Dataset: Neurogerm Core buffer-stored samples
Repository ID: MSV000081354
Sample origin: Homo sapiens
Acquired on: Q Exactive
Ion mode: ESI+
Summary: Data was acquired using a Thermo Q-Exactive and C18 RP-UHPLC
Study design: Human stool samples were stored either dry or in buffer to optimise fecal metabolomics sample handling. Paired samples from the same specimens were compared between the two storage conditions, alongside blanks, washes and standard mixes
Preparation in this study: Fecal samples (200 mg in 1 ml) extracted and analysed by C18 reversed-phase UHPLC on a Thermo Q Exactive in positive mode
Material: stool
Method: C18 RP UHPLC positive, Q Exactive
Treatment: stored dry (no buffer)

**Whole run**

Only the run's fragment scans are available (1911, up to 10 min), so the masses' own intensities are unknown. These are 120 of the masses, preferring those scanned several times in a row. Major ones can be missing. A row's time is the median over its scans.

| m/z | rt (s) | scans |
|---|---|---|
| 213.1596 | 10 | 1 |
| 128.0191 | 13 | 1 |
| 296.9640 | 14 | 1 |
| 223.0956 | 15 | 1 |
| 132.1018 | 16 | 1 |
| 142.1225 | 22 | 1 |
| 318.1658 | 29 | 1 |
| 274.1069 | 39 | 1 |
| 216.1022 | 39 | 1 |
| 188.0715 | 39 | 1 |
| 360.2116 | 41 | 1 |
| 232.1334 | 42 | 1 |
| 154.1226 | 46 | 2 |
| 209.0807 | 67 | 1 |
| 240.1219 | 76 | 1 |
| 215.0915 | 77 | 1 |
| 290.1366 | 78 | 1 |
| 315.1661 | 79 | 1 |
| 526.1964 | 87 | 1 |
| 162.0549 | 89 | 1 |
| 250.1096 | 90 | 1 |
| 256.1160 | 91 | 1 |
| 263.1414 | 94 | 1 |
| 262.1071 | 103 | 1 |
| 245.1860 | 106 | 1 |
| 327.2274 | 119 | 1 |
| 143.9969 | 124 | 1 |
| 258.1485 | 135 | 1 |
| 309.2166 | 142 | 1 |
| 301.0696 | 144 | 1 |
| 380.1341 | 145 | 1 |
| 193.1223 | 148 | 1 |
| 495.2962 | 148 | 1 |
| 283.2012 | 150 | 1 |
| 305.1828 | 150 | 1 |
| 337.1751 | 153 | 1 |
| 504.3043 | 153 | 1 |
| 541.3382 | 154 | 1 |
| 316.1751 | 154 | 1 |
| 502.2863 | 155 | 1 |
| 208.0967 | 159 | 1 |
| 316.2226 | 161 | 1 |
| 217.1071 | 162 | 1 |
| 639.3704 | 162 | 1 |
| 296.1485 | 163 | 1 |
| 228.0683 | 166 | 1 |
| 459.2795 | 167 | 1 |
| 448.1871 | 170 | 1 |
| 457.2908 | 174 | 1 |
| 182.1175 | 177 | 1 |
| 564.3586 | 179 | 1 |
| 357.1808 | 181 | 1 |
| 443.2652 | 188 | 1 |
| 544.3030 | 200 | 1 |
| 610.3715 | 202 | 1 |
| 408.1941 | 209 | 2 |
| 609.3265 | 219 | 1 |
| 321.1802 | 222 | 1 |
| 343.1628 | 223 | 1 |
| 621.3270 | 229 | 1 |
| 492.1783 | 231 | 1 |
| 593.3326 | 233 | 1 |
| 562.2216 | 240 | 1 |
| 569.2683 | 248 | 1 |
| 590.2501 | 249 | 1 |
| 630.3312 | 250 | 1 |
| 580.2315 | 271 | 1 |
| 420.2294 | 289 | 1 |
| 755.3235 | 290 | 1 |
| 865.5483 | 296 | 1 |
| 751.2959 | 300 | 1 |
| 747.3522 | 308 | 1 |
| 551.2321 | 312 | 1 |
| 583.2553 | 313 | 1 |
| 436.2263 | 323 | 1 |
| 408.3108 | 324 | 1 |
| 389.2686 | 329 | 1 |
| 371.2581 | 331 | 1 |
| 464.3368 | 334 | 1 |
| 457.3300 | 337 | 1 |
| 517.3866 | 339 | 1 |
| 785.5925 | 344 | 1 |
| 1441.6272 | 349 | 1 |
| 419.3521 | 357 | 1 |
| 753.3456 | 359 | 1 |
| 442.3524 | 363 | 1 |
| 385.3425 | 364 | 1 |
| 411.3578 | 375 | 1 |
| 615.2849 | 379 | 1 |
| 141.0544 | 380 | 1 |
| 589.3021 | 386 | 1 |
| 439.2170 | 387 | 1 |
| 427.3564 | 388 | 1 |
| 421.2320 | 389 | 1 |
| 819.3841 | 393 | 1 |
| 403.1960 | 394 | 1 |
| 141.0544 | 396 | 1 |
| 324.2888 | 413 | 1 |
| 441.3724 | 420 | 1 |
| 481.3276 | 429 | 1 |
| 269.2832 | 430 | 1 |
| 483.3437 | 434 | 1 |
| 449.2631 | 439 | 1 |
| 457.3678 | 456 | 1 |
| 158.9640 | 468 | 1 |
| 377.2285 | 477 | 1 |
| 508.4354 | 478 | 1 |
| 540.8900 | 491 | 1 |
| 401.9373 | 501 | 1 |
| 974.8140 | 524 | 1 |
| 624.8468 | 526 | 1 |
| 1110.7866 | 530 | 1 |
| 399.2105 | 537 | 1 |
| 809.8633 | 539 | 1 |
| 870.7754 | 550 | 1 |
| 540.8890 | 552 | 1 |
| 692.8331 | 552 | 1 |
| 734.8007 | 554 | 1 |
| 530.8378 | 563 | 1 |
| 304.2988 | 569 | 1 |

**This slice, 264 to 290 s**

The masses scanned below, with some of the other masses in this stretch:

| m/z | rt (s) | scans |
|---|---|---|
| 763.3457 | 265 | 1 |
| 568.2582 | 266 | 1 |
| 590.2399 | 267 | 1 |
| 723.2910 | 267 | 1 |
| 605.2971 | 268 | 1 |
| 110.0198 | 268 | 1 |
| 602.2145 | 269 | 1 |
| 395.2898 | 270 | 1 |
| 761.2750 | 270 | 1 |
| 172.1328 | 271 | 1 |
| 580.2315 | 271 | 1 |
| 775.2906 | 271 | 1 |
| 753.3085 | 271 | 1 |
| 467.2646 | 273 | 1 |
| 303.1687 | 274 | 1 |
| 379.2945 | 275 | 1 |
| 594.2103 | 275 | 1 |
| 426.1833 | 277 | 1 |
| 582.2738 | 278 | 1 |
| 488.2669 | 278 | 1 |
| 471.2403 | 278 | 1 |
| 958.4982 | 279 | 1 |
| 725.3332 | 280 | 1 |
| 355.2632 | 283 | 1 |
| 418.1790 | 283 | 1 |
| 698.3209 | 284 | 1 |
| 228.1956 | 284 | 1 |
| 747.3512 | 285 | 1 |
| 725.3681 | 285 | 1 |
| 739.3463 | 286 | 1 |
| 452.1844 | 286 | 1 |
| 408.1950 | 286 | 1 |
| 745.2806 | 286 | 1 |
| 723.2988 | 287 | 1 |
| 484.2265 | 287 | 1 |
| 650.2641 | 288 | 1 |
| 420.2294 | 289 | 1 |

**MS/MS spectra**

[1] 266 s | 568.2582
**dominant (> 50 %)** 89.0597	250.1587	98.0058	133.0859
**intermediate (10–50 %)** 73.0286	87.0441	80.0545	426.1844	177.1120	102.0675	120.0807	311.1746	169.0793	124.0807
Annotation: Fragments with one fitting formula: 133.0859 C6H13O3+, 120.0807 C8H10N+, 89.0597 C4H9O2+, 87.0441 C4H7O2+, 73.0286 C3H5O2+. Commonly read as 133.0859 (polyethylene glycol unit), 120.0807 (phenylalanine immonium), 89.0597 (polyethylene glycol unit), though other structures fit.

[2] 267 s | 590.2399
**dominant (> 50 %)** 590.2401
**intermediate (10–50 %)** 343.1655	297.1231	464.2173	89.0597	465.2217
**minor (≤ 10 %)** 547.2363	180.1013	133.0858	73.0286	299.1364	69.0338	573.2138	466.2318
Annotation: Neutral losses: NH3 to 573.2138, HNCO to 547.2363. Fragments with one fitting formula: 133.0858 C6H13O3+, 89.0597 C4H9O2+, 73.0286 C3H5O2+, 69.0338 C4H5O+. Commonly read as 133.0858 (polyethylene glycol unit), 89.0597 (polyethylene glycol unit), though other structures fit.

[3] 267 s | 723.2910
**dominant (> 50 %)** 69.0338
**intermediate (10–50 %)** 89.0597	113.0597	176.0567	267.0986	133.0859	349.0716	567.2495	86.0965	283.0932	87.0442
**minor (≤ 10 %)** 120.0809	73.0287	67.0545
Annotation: Ion formula probably C41H43N2O10+.
Peak assignments:
67.0545 C5H7+
69.0338 C4H5O+
73.0287 C3H5O2+
86.0965 C5H12N+
87.0442 C4H7O2+
113.0597 C6H9O2+
120.0809 C8H10N+
267.0986 C12H15N2O5+
283.0932 C12H15N2O6+
349.0716 C20H13O6+
567.2495 C34H35N2O6+

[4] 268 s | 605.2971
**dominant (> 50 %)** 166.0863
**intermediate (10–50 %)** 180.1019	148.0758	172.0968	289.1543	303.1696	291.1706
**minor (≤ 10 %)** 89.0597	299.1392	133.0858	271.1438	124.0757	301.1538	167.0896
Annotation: C33H41N4O7+; most likely C33H40N4O7 as [M+H]+. No structure assigned.
Peak assignments:
124.0757 C7H10NO+
148.0758 C9H10NO+
166.0863 C9H12NO2+
172.0968 C8H14NO3+
180.1019 C10H14NO2+
271.1438 C16H19N2O2+
289.1543 C16H21N2O3+
291.1706 C16H23N2O3+
299.1392 C17H19N2O3+
301.1538 C17H21N2O3+
303.1696 C17H23N2O3+

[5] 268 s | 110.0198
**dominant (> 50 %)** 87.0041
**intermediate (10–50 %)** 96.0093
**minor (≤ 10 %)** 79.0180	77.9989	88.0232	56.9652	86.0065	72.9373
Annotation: Likely inorganic or metal-containing ion.

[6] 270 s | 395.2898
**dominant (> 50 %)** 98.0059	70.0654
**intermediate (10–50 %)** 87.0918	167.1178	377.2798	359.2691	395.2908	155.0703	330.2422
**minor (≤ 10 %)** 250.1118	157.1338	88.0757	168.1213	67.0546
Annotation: Ion formula probably C22H39N2O4+.
Peak assignments:
67.0546 C5H7+
70.0654 C4H8N+
87.0918 C4H11N2+
88.0757 C4H10NO+
155.0703 C8H11O3+
157.1338 C8H17N2O+
167.1178 C9H15N2O+
330.2422 C21H32NO2+
359.2691 C22H35N2O2+ (2 H2O lost)
377.2798 C22H37N2O3+ (H2O lost)
395.2908 precursor

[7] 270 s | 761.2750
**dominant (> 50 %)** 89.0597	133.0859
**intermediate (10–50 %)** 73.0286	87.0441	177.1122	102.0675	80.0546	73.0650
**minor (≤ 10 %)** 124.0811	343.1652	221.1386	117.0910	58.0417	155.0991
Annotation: Fragments with one fitting formula: 133.0859 C6H13O3+, 117.0910 C6H13O2+, 89.0597 C4H9O2+, 87.0441 C4H7O2+, 73.0650 C4H9O+, 73.0286 C3H5O2+. Commonly read as 133.0859 (polyethylene glycol unit), 89.0597 (polyethylene glycol unit), though other structures fit.

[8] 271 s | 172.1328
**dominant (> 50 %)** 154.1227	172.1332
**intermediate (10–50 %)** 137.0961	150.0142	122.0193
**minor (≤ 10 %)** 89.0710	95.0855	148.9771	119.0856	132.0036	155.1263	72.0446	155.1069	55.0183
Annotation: [M+H]+ of C9H17NO2; probably gabapentin, NCC1(CC(=O)O)CCCCC1 or a near isomer.
Peak assignments:
55.0183 C3H3O+
72.0446 C3H6NO+
95.0855 C7H11+ (C2H7NO2 lost)
119.0856 C9H11+ (2 H2O + NH3 lost)
137.0961 C9H13O+ (H2O + NH3 lost)
154.1227 C9H16NO+ (H2O lost)
155.1069 C9H15O2+ (NH3 lost)
172.1332 precursor
Structure candidates for C9H17NO2 [M+H]+, most likely first:
gabapentin, NCC1(CC(=O)O)CCCCC1, p=47%
none of these, p=53%

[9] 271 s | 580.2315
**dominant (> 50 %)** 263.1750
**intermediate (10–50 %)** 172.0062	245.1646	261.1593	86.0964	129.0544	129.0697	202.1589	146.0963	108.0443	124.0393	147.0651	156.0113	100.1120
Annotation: Ion formula probably C27H38N3O9S+.
Peak assignments:
86.0964 C5H12N+
100.1120 C6H14N+
108.0443 C6H6NO+
124.0393 C6H6NO2+
129.0544 C6H9O3+
129.0697 C10H9+
146.0963 C10H12N+
147.0651 C6H11O4+
156.0113 C6H6NO2S+
172.0062 C6H6NO3S+
202.1589 C14H20N+
245.1646 C15H21N2O+
261.1593 C15H21N2O2+
263.1750 C15H23N2O2+

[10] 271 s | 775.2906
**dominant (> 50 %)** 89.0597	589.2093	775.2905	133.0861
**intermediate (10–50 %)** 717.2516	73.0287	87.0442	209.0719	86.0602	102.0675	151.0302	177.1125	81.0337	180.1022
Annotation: C37H48N6NaO7S2+; most likely C37H48N6O7S2 as [M+Na]+. No structure assigned. This ion alone may not settle the call.
Peak assignments:
73.0287 C3H5O2+
81.0337 C5H5O+
86.0602 C4H8NO+
87.0442 C4H7O2+
151.0302 C5H8N2NaS+
180.1022 C10H14NO2+
775.2905 precursor

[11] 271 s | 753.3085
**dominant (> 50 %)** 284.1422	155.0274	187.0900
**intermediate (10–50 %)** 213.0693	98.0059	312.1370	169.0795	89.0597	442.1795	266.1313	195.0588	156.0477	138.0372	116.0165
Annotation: Appears at about the same time as scan 10, and together they fit one molecule, C37H48N6O7S2, as [M+Na]+ there and [M+H]+ here. That would make the ion C37H49N6O7S2+.
Peak assignments:
98.0059 C4H4NS+
116.0165 C4H6NOS+
138.0372 C7H8NS+
155.0274 C6H7N2OS+
156.0477 C7H10NOS+
169.0795 C8H13N2S+
187.0900 C8H15N2OS+
195.0588 C9H11N2OS+
266.1313 C13H20N3OS+

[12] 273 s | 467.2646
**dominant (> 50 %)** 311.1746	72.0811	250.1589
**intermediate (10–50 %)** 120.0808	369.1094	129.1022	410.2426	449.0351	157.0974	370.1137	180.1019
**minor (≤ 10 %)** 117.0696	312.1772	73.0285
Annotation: Ion formula probably C26H35N4O4+.
Peak assignments:
72.0811 C4H10N+
73.0285 C3H5O2+
117.0696 C9H9+
120.0808 C8H10N+
129.1022 C6H13N2O+
157.0974 C7H13N2O2+
180.1019 C10H14NO2+
250.1589 C18H20N+
311.1746 C19H23N2O2+
410.2426 C24H32N3O3+ (C2H3NO lost)

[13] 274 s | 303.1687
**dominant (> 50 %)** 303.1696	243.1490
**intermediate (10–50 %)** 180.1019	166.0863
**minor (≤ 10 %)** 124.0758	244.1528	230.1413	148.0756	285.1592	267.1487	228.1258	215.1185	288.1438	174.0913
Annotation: Tentatively CCC1=C(C)C(=O)NC1=Cc1[nH]c(C)c(CCC(=O)O)c1C or a related isomer (C17H22N2O3, [M+H]+). Likely class: Tetrapyrroles and derivatives.
Peak assignments:
124.0758 C7H10NO+
148.0756 C9H10NO+
166.0863 C9H12NO2+
180.1019 C10H14NO2+
243.1490 C15H19N2O+ (C2H4O2 lost)
285.1592 C17H21N2O2+ (H2O lost)
303.1696 precursor
Structure candidates for C17H22N2O3 [M+H]+, most likely first:
CCC1=C(C)C(=O)NC1=Cc1[nH]c(C)c(CCC(=O)O)c1C, p=29%
CCC1=C(CC)C(=Cc2[nH]cc(CCC(=O)O)c2C)NC1=O, p=5%
CCC1=C(C)C(=O)NC1=Cc1cc(C)c(CCCC(=O)O)[nH]1, p=4%
none of these, p=62%

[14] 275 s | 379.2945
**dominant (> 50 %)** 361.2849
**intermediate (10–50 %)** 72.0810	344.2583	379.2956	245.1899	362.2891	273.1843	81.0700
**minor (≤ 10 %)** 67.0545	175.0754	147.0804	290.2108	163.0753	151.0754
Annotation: C22H39N2O3+; most likely C22H38N2O3 as [M+H]+. No structure assigned.
Peak assignments:
67.0545 C5H7+
72.0810 C4H10N+
81.0700 C6H9+
147.0804 C10H11O+
151.0754 C9H11O2+
163.0753 C10H11O2+
175.0754 C11H11O2+
245.1899 C17H25O+
290.2108 C18H28NO2+ (C4H11NO lost)
344.2583 C22H34NO2+ (H2O + NH3 lost)
361.2849 C22H37N2O2+ (H2O lost)
379.2956 precursor

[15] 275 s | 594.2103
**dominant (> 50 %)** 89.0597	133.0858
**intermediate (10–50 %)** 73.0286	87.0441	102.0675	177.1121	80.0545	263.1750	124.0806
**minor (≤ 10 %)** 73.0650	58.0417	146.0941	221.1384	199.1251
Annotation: Fragments with one fitting formula: 133.0858 C6H13O3+, 89.0597 C4H9O2+, 87.0441 C4H7O2+, 73.0650 C4H9O+, 73.0286 C3H5O2+. Commonly read as 133.0858 (polyethylene glycol unit), 89.0597 (polyethylene glycol unit), though other structures fit.

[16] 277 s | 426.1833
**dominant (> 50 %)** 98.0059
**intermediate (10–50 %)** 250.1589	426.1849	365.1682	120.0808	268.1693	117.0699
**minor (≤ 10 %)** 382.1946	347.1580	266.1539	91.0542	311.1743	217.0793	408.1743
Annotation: C23H28N3O3S+; most likely C23H27N3O3S as [M+H]+. No structure assigned. Likely class: Benzene and substituted derivatives.
Peak assignments:
91.0542 C7H7+
98.0059 C4H4NS+
117.0699 C9H9+
120.0808 C8H10N+
217.0793 C12H13N2S+
311.1743 C19H23N2O2+
347.1580 C22H23N2S+ (CH5NO3 lost)
365.1682 C22H25N2OS+ (CH3NO2 lost)
382.1946 C22H28N3OS+ (CO2 lost)
426.1849 precursor
Structure candidates for C23H27N3O3S [M+H]+, most likely first:
NC(Cc1ccccc1)CC(O)C(Cc1ccccc1)NC(=O)OCc1cncs1, p=28%
NC(Cc1ccccc1)C(O)CC(Cc1ccccc1)NC(=O)OCc1cncs1, p=21%
none of these, p=51%

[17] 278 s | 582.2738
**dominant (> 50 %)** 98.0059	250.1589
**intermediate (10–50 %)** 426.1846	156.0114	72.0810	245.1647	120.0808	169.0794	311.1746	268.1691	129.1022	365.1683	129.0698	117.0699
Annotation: Tentatively CNC(=O)NC(C(=O)NC(Cc1ccccc1)CC(O)C(Cc1ccccc1)NC(=O)OCc1cncs1)C(C)C (C30H39N5O5S, [M+H]+).
Peak assignments:
72.0810 C4H10N+
98.0059 C4H4NS+
117.0699 C9H9+
120.0808 C8H10N+
129.0698 C10H9+
129.1022 C6H13N2O+
156.0114 C6H6NO2S+
169.0794 C8H13N2S+
245.1647 C15H21N2O+
365.1683 C22H25N2OS+
426.1846 C23H28N3O3S+
Structure candidates for C30H39N5O5S [M+H]+, most likely first:
CNC(=O)NC(C(=O)NC(Cc1ccccc1)CC(O)C(Cc1ccccc1)NC(=O)OCc1cncs1)C(C)C, p=60%
none of these, p=40%

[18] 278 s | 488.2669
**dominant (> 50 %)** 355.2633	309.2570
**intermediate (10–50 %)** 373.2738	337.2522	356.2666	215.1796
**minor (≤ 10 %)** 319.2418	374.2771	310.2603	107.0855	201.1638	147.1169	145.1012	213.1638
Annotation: C24H42NO7S+; most likely C24H38O7S as [M+NH4]+. No structure assigned.

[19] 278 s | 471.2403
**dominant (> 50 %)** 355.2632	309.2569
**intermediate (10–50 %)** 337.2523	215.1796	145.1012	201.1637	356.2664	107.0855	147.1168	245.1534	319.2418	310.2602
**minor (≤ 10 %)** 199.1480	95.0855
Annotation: Elutes with scan 18, and together they fit one molecule, C24H38O7S, as [M+NH4]+ there and [M+H]+ here. So this ion is probably C24H39O7S+.
Peak assignments:
95.0855 C7H11+
107.0855 C8H11+
145.1012 C11H13+
147.1168 C11H15+
199.1480 C15H19+
201.1637 C15H21+
215.1796 C16H23+
245.1534 C16H21O2+
309.2569 C23H33+
Structure candidates for C24H38O7S [M+H]+, most likely first:
CC(CCC(=O)O)C1CCC2C3CCC4CC(OS(=O)(=O)O)CCC4(C)C3CC(=O)C12C (in silico), p=13%
none of these, p=87%

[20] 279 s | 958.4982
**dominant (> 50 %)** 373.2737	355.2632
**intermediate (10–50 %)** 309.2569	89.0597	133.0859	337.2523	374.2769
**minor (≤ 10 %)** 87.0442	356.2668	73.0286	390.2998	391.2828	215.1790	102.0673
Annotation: Elutes with scan 18, and the two masses fit one molecule, C24H38O7S, as [M+NH4]+ there and [2M+NH4]+ here. So this ion is probably C48H80NO14S2+.
Peak assignments:
73.0286 C3H5O2+
87.0442 C4H7O2+
309.2569 C23H33+
337.2523 C24H33O+
355.2632 C24H35O2+
373.2737 C24H37O3+
390.2998 C24H40NO3+
391.2828 C24H39O4+

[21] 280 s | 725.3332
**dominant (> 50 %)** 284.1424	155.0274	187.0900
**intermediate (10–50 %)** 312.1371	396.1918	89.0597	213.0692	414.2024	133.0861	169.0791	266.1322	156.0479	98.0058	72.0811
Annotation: Fragments with one fitting formula: 133.0861 C6H13O3+, 89.0597 C4H9O2+, 72.0811 C4H10N+. Commonly read as 133.0861 (polyethylene glycol unit), 89.0597 (polyethylene glycol unit), though other structures fit.

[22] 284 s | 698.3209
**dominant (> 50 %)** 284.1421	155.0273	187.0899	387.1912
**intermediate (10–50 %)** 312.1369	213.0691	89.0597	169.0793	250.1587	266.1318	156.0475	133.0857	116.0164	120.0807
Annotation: C35H48N5O8S+; most likely C35H47N5O8S as [M+H]+. No structure assigned.
Peak assignments:
116.0164 C4H6NOS+
120.0807 C8H10N+
155.0273 C6H7N2OS+
156.0475 C7H10NOS+
169.0793 C8H13N2S+
187.0899 C8H15N2OS+
266.1318 C13H20N3OS+
Structure candidates for C35H47N5O8S [M+H]+, most likely first:
CC(C)C(NC(=O)N(C)Cc1csc(C(C)(C)O)n1)C(=O)NC(Cc1ccccc1)CC(O)C(Cc1ccccc1)NC(=O)OCC(=O)O (in silico), p=18%
none of these, p=82%

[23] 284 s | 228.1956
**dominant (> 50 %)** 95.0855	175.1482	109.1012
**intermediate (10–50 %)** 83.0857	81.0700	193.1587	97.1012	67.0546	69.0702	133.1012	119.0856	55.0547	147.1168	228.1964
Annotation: The ion is C13H26NO2+. Likely class: Fatty Acyls.
Peak assignments:
55.0547 C4H7+
67.0546 C5H7+
69.0702 C5H9+
81.0700 C6H9+
83.0857 C6H11+
95.0855 C7H11+
97.1012 C7H13+
109.1012 C8H13+
119.0856 C9H11+
133.1012 C10H13+
147.1168 C11H15+
175.1482 C13H19+ (2 H2O + NH3 lost)
193.1587 C13H21O+ (H2O + NH3 lost)
228.1964 precursor

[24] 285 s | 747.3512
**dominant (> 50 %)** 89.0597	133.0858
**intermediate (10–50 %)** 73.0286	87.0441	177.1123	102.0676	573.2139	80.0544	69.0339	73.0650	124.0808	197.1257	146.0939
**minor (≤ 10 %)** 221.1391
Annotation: Fragments with one fitting formula: 133.0858 C6H13O3+, 89.0597 C4H9O2+, 87.0441 C4H7O2+, 73.0650 C4H9O+, 73.0286 C3H5O2+, 69.0339 C4H5O+. Commonly read as 133.0858 (polyethylene glycol unit), 89.0597 (polyethylene glycol unit), though other structures fit.

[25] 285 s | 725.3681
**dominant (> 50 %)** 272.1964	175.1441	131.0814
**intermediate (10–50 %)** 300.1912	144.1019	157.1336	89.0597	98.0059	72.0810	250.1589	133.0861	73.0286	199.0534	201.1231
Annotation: Fragments with one fitting formula: 157.1336 C8H17N2O+, 144.1019 C7H14NO2+, 133.0861 C6H13O3+, 131.0814 C5H11N2O2+, 89.0597 C4H9O2+, 73.0286 C3H5O2+, 72.0810 C4H10N+. Commonly read as 133.0861 (polyethylene glycol unit), 89.0597 (polyethylene glycol unit), though other structures fit.

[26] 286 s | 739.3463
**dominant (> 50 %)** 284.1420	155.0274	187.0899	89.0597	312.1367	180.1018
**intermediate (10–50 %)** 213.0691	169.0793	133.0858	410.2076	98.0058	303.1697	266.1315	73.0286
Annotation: Ion formula probably C37H51N6O8S+. This ion alone may not settle the call.
Peak assignments:
73.0286 C3H5O2+
98.0058 C4H4NS+
155.0274 C6H7N2OS+
169.0793 C8H13N2S+
180.1018 C10H14NO2+
187.0899 C8H15N2OS+
266.1315 C13H20N3OS+
303.1697 C17H23N2O3+

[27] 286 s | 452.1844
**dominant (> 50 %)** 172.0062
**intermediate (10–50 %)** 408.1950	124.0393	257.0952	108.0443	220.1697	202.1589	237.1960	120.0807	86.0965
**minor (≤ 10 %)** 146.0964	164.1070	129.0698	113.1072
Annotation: Ion formula probably C21H30N3O6S+.
Peak assignments:
86.0965 C5H12N+
108.0443 C6H6NO+
113.1072 C6H13N2+
120.0807 C8H10N+
124.0393 C6H6NO2+
129.0698 C10H9+
146.0964 C10H12N+
164.1070 C10H14NO+
172.0062 C6H6NO3S+
202.1589 C14H20N+
220.1697 C14H22NO+
237.1960 C14H25N2O+
408.1950 C20H30N3O4S+ (CO2 lost)

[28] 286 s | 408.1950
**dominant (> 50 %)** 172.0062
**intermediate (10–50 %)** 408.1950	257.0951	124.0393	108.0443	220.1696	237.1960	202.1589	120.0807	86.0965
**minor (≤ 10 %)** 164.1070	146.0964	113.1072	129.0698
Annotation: Tentatively CC(C)CN(CC(O)C(N)Cc1ccccc1)S(=O)(=O)c1ccc(N)c(O)c1 or a related isomer (C20H29N3O4S, [M+H]+).
Peak assignments:
86.0965 C5H12N+
108.0443 C6H6NO+
113.1072 C6H13N2+
120.0807 C8H10N+
124.0393 C6H6NO2+
129.0698 C10H9+
146.0964 C10H12N+
164.1070 C10H14NO+
172.0062 C6H6NO3S+
202.1589 C14H20N+
220.1696 C14H22NO+
237.1960 C14H25N2O+
257.0951 C11H17N2O3S+
408.1950 precursor
Structure candidates for C20H29N3O4S [M+H]+, most likely first:
CC(C)CN(CC(O)C(N)Cc1ccccc1)S(=O)(=O)c1ccc(N)c(O)c1, p=27%
CC(C)CN(CC(O)C(N)Cc1ccccc1)S(=O)(=O)c1ccc(O)c(N)c1, p=11%
CC(C)CN(CC(O)C(N)Cc1ccccc1)S(=O)(=O)c1ccc(NO)cc1, p=4%
none of these, p=58%

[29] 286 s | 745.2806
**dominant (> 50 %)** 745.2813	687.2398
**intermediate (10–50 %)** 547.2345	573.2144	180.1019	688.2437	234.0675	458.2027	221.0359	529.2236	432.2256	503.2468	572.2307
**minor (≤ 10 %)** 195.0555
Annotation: Ion formula probably C36H46N6NaO6S2+.
Peak assignments:
180.1019 C10H14NO2+
234.0675 C9H13N3NaOS+
745.2813 precursor
Structure candidates for C36H46N6O6S2 [M+Na]+, most likely first:
CC(C)C(NC(=O)NCc1csc(C(C)(C)O)n1)C(=O)NC(Cc1ccccc1)CC(O)C(Cc1ccccc1)NC(=O)OCc1cncs1 (in silico), p=17%
none of these, p=83%

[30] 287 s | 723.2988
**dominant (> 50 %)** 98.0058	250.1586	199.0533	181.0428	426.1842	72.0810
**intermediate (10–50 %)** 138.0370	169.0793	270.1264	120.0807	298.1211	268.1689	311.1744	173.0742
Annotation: C36H47N6O6S2+; most likely C36H46N6O6S2 as [M+H]+. No structure assigned. Likely class: Carboxylic acids and derivatives.
Peak assignments:
72.0810 C4H10N+
98.0058 C4H4NS+
120.0807 C8H10N+
138.0370 C7H8NS+
169.0793 C8H13N2S+
173.0742 C7H13N2OS+
181.0428 C8H9N2OS+
298.1211 C13H20N3O3S+
Structure candidates for C36H46N6O6S2 [M+H]+, most likely first:
CC(C)c1nc(CN(O)C(=O)NC(C(=O)NC(Cc2ccccc2)CC(O)C(Cc2ccccc2)NC(=O)OCc2cncs2)C(C)C)cs1, p=22%
CC(C)C(NC(=O)NCc1csc(C(C)(C)O)n1)C(=O)NC(Cc1ccccc1)CC(O)C(Cc1ccccc1)NC(=O)OCc1cncs1 (in silico), p=14%
none of these, p=64%

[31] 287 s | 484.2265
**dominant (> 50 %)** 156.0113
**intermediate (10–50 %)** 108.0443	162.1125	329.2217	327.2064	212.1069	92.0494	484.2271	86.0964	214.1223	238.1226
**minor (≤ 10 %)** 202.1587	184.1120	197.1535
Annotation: Ranked ion formulas (unconfirmed): C26H34N3O4S+, score 0.59. Top candidate: [M+H]+ of C26H33N3O4S. If C26H34N3O4S+: fragment formulas: 329.2217 C20H29N2O2+, 327.2064 C20H27N2O2+, 214.1223 C14H16NO+, 202.1587 C14H20N+, 197.1535 C12H21O2+, 184.1120 C13H14N+, 162.1125 C7H16NO3+, 156.0113 C6H6NO2S+, 108.0443 C6H6NO+, 92.0494 C6H6N+, 86.0964 C5H12N+.

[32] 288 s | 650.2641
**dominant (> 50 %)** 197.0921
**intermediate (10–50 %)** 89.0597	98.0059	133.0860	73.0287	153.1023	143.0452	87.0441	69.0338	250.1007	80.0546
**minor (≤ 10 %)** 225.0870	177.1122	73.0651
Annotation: Fragments with one fitting formula: 153.1023 C8H13N2O+, 143.0452 C5H7N2O3+, 133.0860 C6H13O3+, 89.0597 C4H9O2+, 87.0441 C4H7O2+, 73.0651 C4H9O+, 73.0287 C3H5O2+, 69.0338 C4H5O+. Commonly read as 133.0860 (polyethylene glycol unit), 89.0597 (polyethylene glycol unit), though other structures fit.

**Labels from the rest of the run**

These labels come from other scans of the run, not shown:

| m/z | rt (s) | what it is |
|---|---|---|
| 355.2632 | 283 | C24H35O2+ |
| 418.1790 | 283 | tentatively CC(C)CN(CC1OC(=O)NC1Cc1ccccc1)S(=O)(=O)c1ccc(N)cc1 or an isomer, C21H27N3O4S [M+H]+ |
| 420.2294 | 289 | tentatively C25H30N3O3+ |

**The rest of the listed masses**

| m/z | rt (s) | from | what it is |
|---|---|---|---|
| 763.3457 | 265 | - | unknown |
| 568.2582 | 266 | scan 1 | unknown |
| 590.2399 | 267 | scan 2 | unknown |
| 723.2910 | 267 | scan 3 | tentatively C41H43N2O10+ |
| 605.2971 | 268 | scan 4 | probably C33H40N4O7 [M+H]+ |
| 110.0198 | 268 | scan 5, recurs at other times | probably an inorganic or metal-containing ion (perhaps background, or a peak's tail) |
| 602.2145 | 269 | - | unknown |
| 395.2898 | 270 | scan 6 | tentatively C22H39N2O4+ |
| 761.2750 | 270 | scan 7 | unknown |
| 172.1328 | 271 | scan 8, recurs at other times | likely gabapentin or an isomer, C9H17NO2 [M+H]+ (perhaps background, or a peak's tail) |
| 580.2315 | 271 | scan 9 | tentatively C27H38N3O9S+ |
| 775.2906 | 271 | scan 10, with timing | probably [M+Na]+ of the molecule that gives 753.3085 (C37H48N6O7S2) |
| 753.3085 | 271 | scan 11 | probably C37H48N6O7S2 [M+H]+ |
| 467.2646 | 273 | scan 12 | tentatively C26H35N4O4+ |
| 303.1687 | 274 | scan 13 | tentatively CCC1=C(C)C(=O)NC1=Cc1[nH]c(C)c(CCC(=O)O)c1C or an isomer, C17H22N2O3 [M+H]+ |
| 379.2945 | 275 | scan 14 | probably C22H38N2O3 [M+H]+ |
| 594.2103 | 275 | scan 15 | unknown |
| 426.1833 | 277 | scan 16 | probably C23H27N3O3S [M+H]+ |
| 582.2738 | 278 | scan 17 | tentatively CNC(=O)NC(C(=O)NC(Cc1ccccc1)CC(O)C(Cc1ccccc1)NC(=O)OCc1cncs1)C(C)C, C30H39N5O5S [M+H]+ |
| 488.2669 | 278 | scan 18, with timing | probably [M+NH4]+ of the molecule that gives 471.2403 (C24H38O7S) |
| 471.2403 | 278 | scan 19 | probably C24H38O7S [M+H]+ |
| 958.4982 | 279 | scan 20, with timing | probably [2M+NH4]+ of the molecule that gives 471.2403 (C24H38O7S) |
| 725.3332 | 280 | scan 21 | unknown |
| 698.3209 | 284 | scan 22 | probably C35H47N5O8S [M+H]+ |
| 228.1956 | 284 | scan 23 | C13H26NO2+ |
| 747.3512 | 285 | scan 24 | unknown |
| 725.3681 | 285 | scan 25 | unknown |
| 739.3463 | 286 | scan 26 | tentatively C37H51N6O8S+ |
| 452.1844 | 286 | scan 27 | tentatively C21H30N3O6S+ |
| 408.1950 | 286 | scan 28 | tentatively CC(C)CN(CC(O)C(N)Cc1ccccc1)S(=O)(=O)c1ccc(N)c(O)c1 or an isomer, C20H29N3O4S [M+H]+ |
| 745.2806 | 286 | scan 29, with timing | probably [M+Na]+ of the molecule that gives 723.2988 (C36H46N6O6S2) |
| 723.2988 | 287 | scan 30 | probably C36H46N6O6S2 [M+H]+ |
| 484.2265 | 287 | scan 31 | unknown |
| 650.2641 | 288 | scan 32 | unknown |

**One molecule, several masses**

- At 271 s, 2 masses probably come from one molecule, C37H48N6O7S2: 753.3085 [M+H]+ and 775.2906 [M+Na]+.
- At 278 s, 3 masses probably come from one molecule, C24H38O7S: 471.2403 [M+H]+, 488.2669 [M+NH4]+ and 958.4982 [2M+NH4]+.
- At 287 s, 2 masses probably come from one molecule, C36H46N6O6S2: 723.2988 [M+H]+ and 745.2806 [M+Na]+.